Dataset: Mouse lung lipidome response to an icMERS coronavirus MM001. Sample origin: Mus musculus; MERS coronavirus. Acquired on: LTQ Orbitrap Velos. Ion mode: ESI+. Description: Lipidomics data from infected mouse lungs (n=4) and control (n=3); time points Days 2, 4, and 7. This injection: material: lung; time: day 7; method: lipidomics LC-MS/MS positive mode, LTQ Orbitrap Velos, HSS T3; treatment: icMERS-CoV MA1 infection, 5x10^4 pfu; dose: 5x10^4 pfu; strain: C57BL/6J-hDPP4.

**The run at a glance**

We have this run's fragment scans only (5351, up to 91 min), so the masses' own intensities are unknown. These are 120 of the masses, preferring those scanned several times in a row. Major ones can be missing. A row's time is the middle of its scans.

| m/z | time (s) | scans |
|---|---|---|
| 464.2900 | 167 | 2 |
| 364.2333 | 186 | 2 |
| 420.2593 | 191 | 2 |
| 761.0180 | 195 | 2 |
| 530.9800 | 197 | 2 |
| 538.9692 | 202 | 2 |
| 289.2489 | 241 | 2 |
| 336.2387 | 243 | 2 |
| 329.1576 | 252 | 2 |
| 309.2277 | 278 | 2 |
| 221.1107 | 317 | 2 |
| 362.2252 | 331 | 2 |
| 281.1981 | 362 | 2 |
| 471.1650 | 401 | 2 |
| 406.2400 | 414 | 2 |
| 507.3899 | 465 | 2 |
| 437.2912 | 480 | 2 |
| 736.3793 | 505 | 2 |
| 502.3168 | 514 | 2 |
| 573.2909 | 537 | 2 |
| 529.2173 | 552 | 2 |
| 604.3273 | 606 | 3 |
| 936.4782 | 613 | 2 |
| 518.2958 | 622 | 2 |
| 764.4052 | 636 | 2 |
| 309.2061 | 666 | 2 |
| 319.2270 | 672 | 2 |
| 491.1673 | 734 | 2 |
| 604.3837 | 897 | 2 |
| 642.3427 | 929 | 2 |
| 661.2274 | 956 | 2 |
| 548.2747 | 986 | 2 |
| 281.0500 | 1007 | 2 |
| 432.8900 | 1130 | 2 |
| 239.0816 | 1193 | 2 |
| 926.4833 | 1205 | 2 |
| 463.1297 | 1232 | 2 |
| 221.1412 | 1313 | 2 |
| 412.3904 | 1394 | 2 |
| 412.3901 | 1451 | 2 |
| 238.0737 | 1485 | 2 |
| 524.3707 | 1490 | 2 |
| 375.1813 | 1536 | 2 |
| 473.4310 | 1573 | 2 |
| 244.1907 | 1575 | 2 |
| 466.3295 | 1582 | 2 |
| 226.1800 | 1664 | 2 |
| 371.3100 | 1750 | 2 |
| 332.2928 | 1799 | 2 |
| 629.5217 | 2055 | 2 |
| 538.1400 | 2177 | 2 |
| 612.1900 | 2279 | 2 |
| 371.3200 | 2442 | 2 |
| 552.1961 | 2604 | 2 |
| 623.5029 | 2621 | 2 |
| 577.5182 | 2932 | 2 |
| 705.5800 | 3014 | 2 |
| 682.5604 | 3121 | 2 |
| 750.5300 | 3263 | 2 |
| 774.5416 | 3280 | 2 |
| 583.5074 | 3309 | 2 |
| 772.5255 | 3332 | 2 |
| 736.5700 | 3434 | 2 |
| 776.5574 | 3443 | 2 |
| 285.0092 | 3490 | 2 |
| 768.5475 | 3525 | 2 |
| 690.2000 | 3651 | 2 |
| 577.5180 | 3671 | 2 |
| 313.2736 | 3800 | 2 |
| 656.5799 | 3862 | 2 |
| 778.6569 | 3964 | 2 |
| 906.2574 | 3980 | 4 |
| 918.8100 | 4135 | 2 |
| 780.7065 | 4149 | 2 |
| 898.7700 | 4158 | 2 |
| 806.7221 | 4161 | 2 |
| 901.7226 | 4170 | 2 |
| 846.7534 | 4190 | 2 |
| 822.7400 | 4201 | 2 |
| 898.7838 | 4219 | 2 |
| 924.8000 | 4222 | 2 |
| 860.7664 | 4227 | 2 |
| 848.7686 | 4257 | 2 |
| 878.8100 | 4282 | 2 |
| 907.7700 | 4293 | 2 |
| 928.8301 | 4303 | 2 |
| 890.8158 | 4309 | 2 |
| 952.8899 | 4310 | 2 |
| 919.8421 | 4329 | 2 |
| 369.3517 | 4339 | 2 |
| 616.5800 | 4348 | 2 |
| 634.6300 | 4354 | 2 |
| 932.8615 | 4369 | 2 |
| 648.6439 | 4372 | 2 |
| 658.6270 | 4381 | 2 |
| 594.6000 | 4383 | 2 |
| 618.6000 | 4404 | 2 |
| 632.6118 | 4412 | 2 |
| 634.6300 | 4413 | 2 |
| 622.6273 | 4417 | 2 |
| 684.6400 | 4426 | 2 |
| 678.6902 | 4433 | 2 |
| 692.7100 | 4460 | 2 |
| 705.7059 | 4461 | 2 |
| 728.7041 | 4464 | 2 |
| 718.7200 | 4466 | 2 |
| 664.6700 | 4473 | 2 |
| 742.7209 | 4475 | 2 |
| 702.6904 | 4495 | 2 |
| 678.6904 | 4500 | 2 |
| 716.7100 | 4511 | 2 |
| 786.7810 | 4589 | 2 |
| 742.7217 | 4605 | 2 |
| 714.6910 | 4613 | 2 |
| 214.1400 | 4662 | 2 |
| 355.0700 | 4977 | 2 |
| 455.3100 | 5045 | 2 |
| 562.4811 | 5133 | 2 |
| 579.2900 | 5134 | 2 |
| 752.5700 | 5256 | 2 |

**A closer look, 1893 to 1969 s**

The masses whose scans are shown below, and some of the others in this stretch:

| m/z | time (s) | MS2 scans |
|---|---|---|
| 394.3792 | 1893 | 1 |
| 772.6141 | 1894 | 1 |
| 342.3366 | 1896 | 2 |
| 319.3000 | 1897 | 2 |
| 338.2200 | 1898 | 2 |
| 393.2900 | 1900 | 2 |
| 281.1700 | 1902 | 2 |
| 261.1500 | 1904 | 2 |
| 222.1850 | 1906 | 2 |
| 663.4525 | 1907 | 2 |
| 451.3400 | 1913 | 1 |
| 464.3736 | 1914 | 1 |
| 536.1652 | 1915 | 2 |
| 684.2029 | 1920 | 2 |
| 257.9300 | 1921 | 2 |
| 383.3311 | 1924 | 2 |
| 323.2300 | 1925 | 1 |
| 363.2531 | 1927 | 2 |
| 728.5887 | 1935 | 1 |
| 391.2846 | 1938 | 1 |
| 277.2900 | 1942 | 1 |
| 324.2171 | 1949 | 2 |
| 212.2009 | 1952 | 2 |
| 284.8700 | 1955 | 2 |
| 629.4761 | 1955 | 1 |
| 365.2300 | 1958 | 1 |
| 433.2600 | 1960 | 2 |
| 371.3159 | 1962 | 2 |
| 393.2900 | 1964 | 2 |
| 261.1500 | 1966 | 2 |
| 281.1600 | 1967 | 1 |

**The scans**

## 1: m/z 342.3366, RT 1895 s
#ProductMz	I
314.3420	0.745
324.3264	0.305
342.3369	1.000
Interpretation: Ion C21H44NO2+, likely [M+H]+ of C21H43NO2; structure open. (p = 0.89).
Fragment ions: 314.3420 = C20H44NO+ (loss of CO); 324.3264 = C21H42NO+ (loss of H2O); 342.3369 = precursor

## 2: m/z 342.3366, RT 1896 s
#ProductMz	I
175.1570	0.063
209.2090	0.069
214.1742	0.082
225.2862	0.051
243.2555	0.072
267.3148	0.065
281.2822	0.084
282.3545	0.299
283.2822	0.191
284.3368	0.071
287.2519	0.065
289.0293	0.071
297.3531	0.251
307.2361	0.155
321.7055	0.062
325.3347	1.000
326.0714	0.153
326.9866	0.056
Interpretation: Best ion formula, uncertain: C21H44NO2+.

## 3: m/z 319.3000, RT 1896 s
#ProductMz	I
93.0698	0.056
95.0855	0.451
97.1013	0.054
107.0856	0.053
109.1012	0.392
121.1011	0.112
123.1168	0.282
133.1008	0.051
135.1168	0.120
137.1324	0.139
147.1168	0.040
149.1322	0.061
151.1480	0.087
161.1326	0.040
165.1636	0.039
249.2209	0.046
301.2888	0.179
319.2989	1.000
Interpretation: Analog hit: FA 18:2 | [M+H-H2O]+ | delta +56.0626 | +C4H8. Ion formula C22H39O+. Likely change: C4H8 more (longer chain). The scaffold is a hypothesis.
Fragment ions: 93.0698 = C7H9+; 95.0855 = C7H11+; 97.1013 = C7H13+; 107.0856 = C8H11+; 109.1012 = C8H13+; 121.1011 = C9H13+; 123.1168 = C9H15+; 133.1008 = C10H13+; 135.1168 = C10H15+; 137.1324 = C10H17+; 147.1168 = C11H15+; 149.1322 = C11H17+; 151.1480 = C11H19+; 161.1326 = C12H17+; 165.1636 = C12H21+; 301.2888 = C22H37+ (loss of H2O); 319.2989 = precursor

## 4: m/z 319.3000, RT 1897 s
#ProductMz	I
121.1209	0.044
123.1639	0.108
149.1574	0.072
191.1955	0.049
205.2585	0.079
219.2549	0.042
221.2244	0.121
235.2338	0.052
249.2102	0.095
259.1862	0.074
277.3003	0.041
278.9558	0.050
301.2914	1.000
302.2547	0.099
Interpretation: Best ion formula, uncertain: C22H39O+.

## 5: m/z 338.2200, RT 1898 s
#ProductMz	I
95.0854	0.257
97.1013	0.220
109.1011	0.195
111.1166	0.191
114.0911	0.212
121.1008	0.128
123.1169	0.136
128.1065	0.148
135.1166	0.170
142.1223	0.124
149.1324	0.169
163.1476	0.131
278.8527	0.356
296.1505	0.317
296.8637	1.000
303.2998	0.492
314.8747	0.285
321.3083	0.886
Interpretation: Small ions: 163.1476 C12H19+, 149.1324 C11H17+, 135.1166 C10H15+, 123.1169 C9H15+, 121.1008 C9H13+, 111.1166 C8H15+, 109.1011 C8H13+, 97.1013 C7H13+, 95.0854 C7H11+.

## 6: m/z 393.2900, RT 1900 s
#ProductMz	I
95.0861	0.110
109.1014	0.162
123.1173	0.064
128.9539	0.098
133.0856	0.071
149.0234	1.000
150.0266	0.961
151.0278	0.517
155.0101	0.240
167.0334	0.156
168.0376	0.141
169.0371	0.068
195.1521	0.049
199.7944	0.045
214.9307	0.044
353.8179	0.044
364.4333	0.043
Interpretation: Small ions: 123.1173 C9H15+, 109.1014 C8H13+, 95.0861 C7H11+.

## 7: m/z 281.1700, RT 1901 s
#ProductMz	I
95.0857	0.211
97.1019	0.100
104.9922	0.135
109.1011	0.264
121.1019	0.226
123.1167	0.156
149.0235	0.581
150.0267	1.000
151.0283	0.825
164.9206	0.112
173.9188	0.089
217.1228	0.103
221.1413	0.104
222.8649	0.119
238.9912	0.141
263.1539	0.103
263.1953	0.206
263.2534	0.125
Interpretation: Small ions: 123.1167 C9H15+, 121.1019 C9H13+, 109.1011 C8H13+, 97.1019 C7H13+, 95.0857 C7H11+.

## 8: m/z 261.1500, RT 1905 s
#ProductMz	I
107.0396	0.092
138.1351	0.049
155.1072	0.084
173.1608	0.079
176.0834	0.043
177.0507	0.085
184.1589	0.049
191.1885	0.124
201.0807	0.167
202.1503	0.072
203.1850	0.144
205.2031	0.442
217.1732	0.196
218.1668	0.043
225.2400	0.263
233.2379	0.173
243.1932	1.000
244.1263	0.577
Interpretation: Best ion formula, uncertain: C16H21O3+. A better scan would help confirm this. Much of the strong signal is not assigned to this ion.

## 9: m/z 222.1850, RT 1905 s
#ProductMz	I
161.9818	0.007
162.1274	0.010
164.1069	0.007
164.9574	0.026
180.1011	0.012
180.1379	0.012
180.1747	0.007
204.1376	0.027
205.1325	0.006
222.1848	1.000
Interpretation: Best ion formula, uncertain: C14H24NO+.

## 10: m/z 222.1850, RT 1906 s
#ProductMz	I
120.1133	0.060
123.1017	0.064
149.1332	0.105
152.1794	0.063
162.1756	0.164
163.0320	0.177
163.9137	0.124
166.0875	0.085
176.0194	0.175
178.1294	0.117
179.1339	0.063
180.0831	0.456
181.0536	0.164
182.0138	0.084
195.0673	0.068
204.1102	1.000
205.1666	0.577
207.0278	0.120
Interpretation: Best ion formula, uncertain: C14H24NO+. Much of the strong signal is not assigned to this ion.

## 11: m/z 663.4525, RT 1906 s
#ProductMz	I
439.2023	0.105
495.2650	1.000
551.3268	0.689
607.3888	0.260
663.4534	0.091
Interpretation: [M+H]+ of C42H63O4P, probably Tris(2,4-di-tert-butylphenyl)phosphate, CC(C)(C)c1ccc(OP(=O)(Oc2ccc(C(C)(C)C)cc2C(C)(C)C)Oc2ccc(C(C)(C)C)cc2C(C)(C)C)c(C(C)(C)C)c1. (p = 0.80).
Ranked candidates for C42H63O4P [M+H]+: Tris(2,4-di-tert-butylphenyl)phosphate, CC(C)(C)c1ccc(OP(=O)(Oc2ccc(C(C)(C)C)cc2C(C)(C)C)Oc2ccc(C(C)(C)C)cc2C(C)(C)C)c(C(C)(C)C)c1: 80%; tris(3,5-ditert-butylphenyl) phosphate, CC(C)(C)c1cc(OP(=O)(Oc2cc(C(C)(C)C)cc(C(C)(C)C)c2)Oc2cc(C(C)(C)C)cc(C(C)(C)C)c2)cc(C(C)(C)C)c1: 4%; something else: 16%
Fragment ions: 439.2023 = C26H32O4P+; 495.2650 = C30H40O4P+; 551.3268 = C34H48O4P+; 607.3888 = C38H56O4P+ (loss of C4H8); 663.4534 = precursor

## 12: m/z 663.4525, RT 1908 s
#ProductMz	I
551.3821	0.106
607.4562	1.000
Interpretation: The ion is C42H64O4P+. A better scan would help confirm this. Much of the strong signal is not assigned to this ion.

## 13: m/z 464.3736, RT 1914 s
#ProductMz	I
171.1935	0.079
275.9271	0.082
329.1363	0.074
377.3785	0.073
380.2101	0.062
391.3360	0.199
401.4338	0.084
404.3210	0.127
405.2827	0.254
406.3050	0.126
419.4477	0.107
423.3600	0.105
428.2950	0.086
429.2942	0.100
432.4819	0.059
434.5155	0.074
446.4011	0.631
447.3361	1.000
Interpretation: Best ion formula, uncertain: C28H50NO4+.

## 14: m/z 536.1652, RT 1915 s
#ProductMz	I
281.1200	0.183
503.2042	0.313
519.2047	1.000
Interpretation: Likely siloxane background ion. A better scan would help confirm this. (p = 0.93)

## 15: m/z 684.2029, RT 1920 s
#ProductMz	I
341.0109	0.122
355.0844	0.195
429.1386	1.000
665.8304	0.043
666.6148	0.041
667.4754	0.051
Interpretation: Likely siloxane background ion. A better scan would help confirm this. (p = 0.93)

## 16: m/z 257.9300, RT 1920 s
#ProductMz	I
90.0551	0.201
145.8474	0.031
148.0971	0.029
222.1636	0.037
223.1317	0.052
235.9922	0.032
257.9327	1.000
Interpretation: No annotation.

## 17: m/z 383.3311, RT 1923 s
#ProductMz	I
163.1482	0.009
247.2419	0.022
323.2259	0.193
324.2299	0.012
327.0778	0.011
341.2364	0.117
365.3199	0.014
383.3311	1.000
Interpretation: The ion is C27H43O+. A better scan would help confirm this.

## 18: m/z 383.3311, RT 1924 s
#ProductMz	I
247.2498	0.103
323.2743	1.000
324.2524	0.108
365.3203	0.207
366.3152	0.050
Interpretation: The ion is C27H43O+. (p = 0.93).
Fragment ions: 323.2743 = C24H35+ (loss of C3H8O); 365.3203 = C27H41+ (loss of H2O)

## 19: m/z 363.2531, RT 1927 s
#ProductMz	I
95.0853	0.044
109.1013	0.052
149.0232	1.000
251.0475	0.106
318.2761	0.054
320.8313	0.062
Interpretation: Best ion formula, uncertain: C22H35O4+. A better scan would help confirm this. (p = 0.84).
Fragment ions: 95.0853 = C7H11+; 109.1013 = C8H13+; 149.0232 = C8H5O3+

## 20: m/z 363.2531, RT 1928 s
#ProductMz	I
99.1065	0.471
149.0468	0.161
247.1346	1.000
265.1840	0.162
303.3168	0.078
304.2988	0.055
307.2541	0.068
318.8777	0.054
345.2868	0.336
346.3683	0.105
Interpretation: Best ion formula, uncertain: C22H35O4+.

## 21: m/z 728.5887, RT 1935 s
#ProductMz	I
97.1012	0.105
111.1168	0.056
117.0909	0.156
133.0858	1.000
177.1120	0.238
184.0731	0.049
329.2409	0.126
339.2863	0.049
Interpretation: Tentatively CCCCCCCCCCCCCCCCCCOCCOCCOCCOCCOCCOCCOCCOCCOCCOCCO or a related isomer (C38H78O11, [M+NH4]+). (p = 0.60). Class: Organooxygen compounds.
Fragment ions: 97.1012 = C7H13+; 111.1168 = C8H15+; 117.0909 = C6H13O2+

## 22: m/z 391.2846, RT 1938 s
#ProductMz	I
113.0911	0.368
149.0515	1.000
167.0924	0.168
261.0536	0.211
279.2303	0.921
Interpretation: Ion C24H39O4+, likely [M+H]+ of C24H38O4; structure open. Much of the strong signal is not assigned to this ion.

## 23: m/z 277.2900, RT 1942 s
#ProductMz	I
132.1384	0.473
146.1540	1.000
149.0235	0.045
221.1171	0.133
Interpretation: Unknown.

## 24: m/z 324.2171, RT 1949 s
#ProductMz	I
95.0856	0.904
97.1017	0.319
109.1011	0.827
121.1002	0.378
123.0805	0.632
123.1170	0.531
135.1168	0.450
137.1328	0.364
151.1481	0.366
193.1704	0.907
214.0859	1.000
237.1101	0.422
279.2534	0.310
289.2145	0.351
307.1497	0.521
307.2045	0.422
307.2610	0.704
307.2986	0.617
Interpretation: Small ions: 151.1481 C11H19+, 137.1328 C10H17+, 135.1168 C10H15+, 123.1170 C9H15+, 109.1011 C8H13+, 97.1017 C7H13+, 95.0856 C7H11+.

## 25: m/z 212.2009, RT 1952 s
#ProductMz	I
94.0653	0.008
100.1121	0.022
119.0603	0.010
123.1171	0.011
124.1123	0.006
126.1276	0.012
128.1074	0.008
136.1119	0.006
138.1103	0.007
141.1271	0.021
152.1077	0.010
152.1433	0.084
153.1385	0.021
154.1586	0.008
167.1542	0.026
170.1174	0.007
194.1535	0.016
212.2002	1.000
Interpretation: Ion C13H26NO+, likely [M+H]+ of C13H25NO; structure open. (p = 0.70).
Fragment ions: 94.0653 = C6H8N+; 100.1121 = C6H14N+; 123.1171 = C9H15+ (loss of C4H11NO); 124.1123 = C8H14N+ (loss of C5H12O); 126.1276 = C8H16N+ (loss of C5H10O); 128.1074 = C7H14NO+ (loss of C6H12); 141.1271 = C9H17O+ (loss of C4H9N); 152.1433 = C10H18N+ (loss of C3H8O); 154.1586 = C10H20N+ (loss of C3H6O); 212.2002 = precursor

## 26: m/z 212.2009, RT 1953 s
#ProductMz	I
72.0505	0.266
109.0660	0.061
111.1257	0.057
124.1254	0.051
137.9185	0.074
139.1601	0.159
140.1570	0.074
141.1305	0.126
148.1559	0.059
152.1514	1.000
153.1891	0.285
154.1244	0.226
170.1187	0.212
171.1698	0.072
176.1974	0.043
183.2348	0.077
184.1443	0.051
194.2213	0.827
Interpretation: Best ion formula, uncertain: C13H26NO+. A better scan would help confirm this. Much of the strong signal is not assigned to this ion.

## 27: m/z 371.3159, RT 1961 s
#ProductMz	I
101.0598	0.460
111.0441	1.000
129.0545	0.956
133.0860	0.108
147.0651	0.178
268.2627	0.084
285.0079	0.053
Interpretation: [M+H]+ of C22H42O4, probably Di(2-ethylhexyl) adipate, CCCCC(CC)COC(=O)CCCCC(=O)OCC(CC)CCCC. (p = 0.75).
Ranked candidates for C22H42O4 [M+H]+: Di(2-ethylhexyl) adipate, CCCCC(CC)COC(=O)CCCCC(=O)OCC(CC)CCCC: 75%; Dioctyl adipate, CCCCCCCCOC(=O)CCCCC(=O)OCCCCCCCC: 7%; something else: 18%
Fragment ions: 101.0598 = C5H9O2+; 111.0441 = C6H7O2+; 129.0545 = C6H9O3+; 147.0651 = C6H11O4+

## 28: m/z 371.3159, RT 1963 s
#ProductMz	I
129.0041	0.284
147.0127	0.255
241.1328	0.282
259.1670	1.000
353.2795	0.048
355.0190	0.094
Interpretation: The ion is C22H43O4+. A better scan would help confirm this. Much of the strong signal is not assigned to this ion.

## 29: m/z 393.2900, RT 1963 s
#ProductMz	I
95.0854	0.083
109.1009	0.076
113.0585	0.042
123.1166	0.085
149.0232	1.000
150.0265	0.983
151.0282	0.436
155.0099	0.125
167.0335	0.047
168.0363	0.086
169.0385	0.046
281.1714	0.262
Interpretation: Small ions: 123.1166 C9H15+, 109.1009 C8H13+, 95.0854 C7H11+.

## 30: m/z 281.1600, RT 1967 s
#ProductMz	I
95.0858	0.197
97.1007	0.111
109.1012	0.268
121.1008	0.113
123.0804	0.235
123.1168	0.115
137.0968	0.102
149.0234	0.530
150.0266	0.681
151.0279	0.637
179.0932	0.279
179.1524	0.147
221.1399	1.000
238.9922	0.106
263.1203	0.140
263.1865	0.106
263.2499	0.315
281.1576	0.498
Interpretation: Losses from the precursor: C2H4O2 to 221.1399. Small ions: 97.1007 C7H13+.

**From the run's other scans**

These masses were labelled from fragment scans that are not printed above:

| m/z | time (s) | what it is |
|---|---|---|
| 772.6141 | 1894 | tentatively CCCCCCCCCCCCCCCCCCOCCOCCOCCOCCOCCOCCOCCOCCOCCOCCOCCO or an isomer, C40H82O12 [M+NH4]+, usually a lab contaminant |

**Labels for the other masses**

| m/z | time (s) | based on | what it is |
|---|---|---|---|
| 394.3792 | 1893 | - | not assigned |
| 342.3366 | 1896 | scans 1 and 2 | probably C21H43NO2 [M+H]+ |
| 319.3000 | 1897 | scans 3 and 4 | C22H39O+ |
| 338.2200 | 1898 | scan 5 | not assigned |
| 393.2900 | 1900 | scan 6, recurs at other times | not assigned (perhaps background, or a peak's tail) |
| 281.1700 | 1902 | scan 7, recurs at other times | not assigned (perhaps background, or a peak's tail) |
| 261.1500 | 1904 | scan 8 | tentatively C16H21O3+ (the spectrum may be mixed) |
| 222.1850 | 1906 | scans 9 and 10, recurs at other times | tentatively C14H24NO+ (perhaps background, or a peak's tail) |
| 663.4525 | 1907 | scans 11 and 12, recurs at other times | likely Tris(2,4-di-tert-butylphenyl)phosphate, C42H63O4P [M+H]+, usually a lab contaminant (perhaps background, or a peak's tail) |
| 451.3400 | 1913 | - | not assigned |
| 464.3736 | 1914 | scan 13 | tentatively C28H50NO4+ |
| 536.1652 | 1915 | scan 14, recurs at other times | probably a siloxane background ion (perhaps background, or a peak's tail) |
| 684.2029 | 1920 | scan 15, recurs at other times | probably a siloxane background ion (perhaps background, or a peak's tail) |
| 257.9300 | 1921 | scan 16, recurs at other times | not assigned (perhaps background, or a peak's tail) |
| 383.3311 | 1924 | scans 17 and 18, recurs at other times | probably C27H43O+ (perhaps background, or a peak's tail) |
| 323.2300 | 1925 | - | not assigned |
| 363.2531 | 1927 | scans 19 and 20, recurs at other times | tentatively C22H35O4+ (perhaps background, or a peak's tail) |
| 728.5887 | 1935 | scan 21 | tentatively CCCCCCCCCCCCCCCCCCOCCOCCOCCOCCOCCOCCOCCOCCOCCOCCO or an isomer, C38H78O11 [M+NH4]+, usually a lab contaminant |
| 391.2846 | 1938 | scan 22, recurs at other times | probably C24H38O4 [M+H]+ (the spectrum may be mixed) (perhaps background, or a peak's tail) |
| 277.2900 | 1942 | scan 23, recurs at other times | not assigned (perhaps background, or a peak's tail) |
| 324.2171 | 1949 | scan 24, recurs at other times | not assigned (perhaps background, or a peak's tail) |
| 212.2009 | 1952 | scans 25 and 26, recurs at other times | probably C13H25NO [M+H]+ (perhaps background, or a peak's tail) |
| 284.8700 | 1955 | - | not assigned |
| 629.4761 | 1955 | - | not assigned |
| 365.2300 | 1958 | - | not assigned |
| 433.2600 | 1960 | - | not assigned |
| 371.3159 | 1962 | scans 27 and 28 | likely Di(2-ethylhexyl) adipate, C22H42O4 [M+H]+, usually a lab contaminant |
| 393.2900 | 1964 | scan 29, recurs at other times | not assigned (perhaps background, or a peak's tail) |
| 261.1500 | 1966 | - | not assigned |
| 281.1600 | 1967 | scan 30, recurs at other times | not assigned (perhaps background, or a peak's tail) |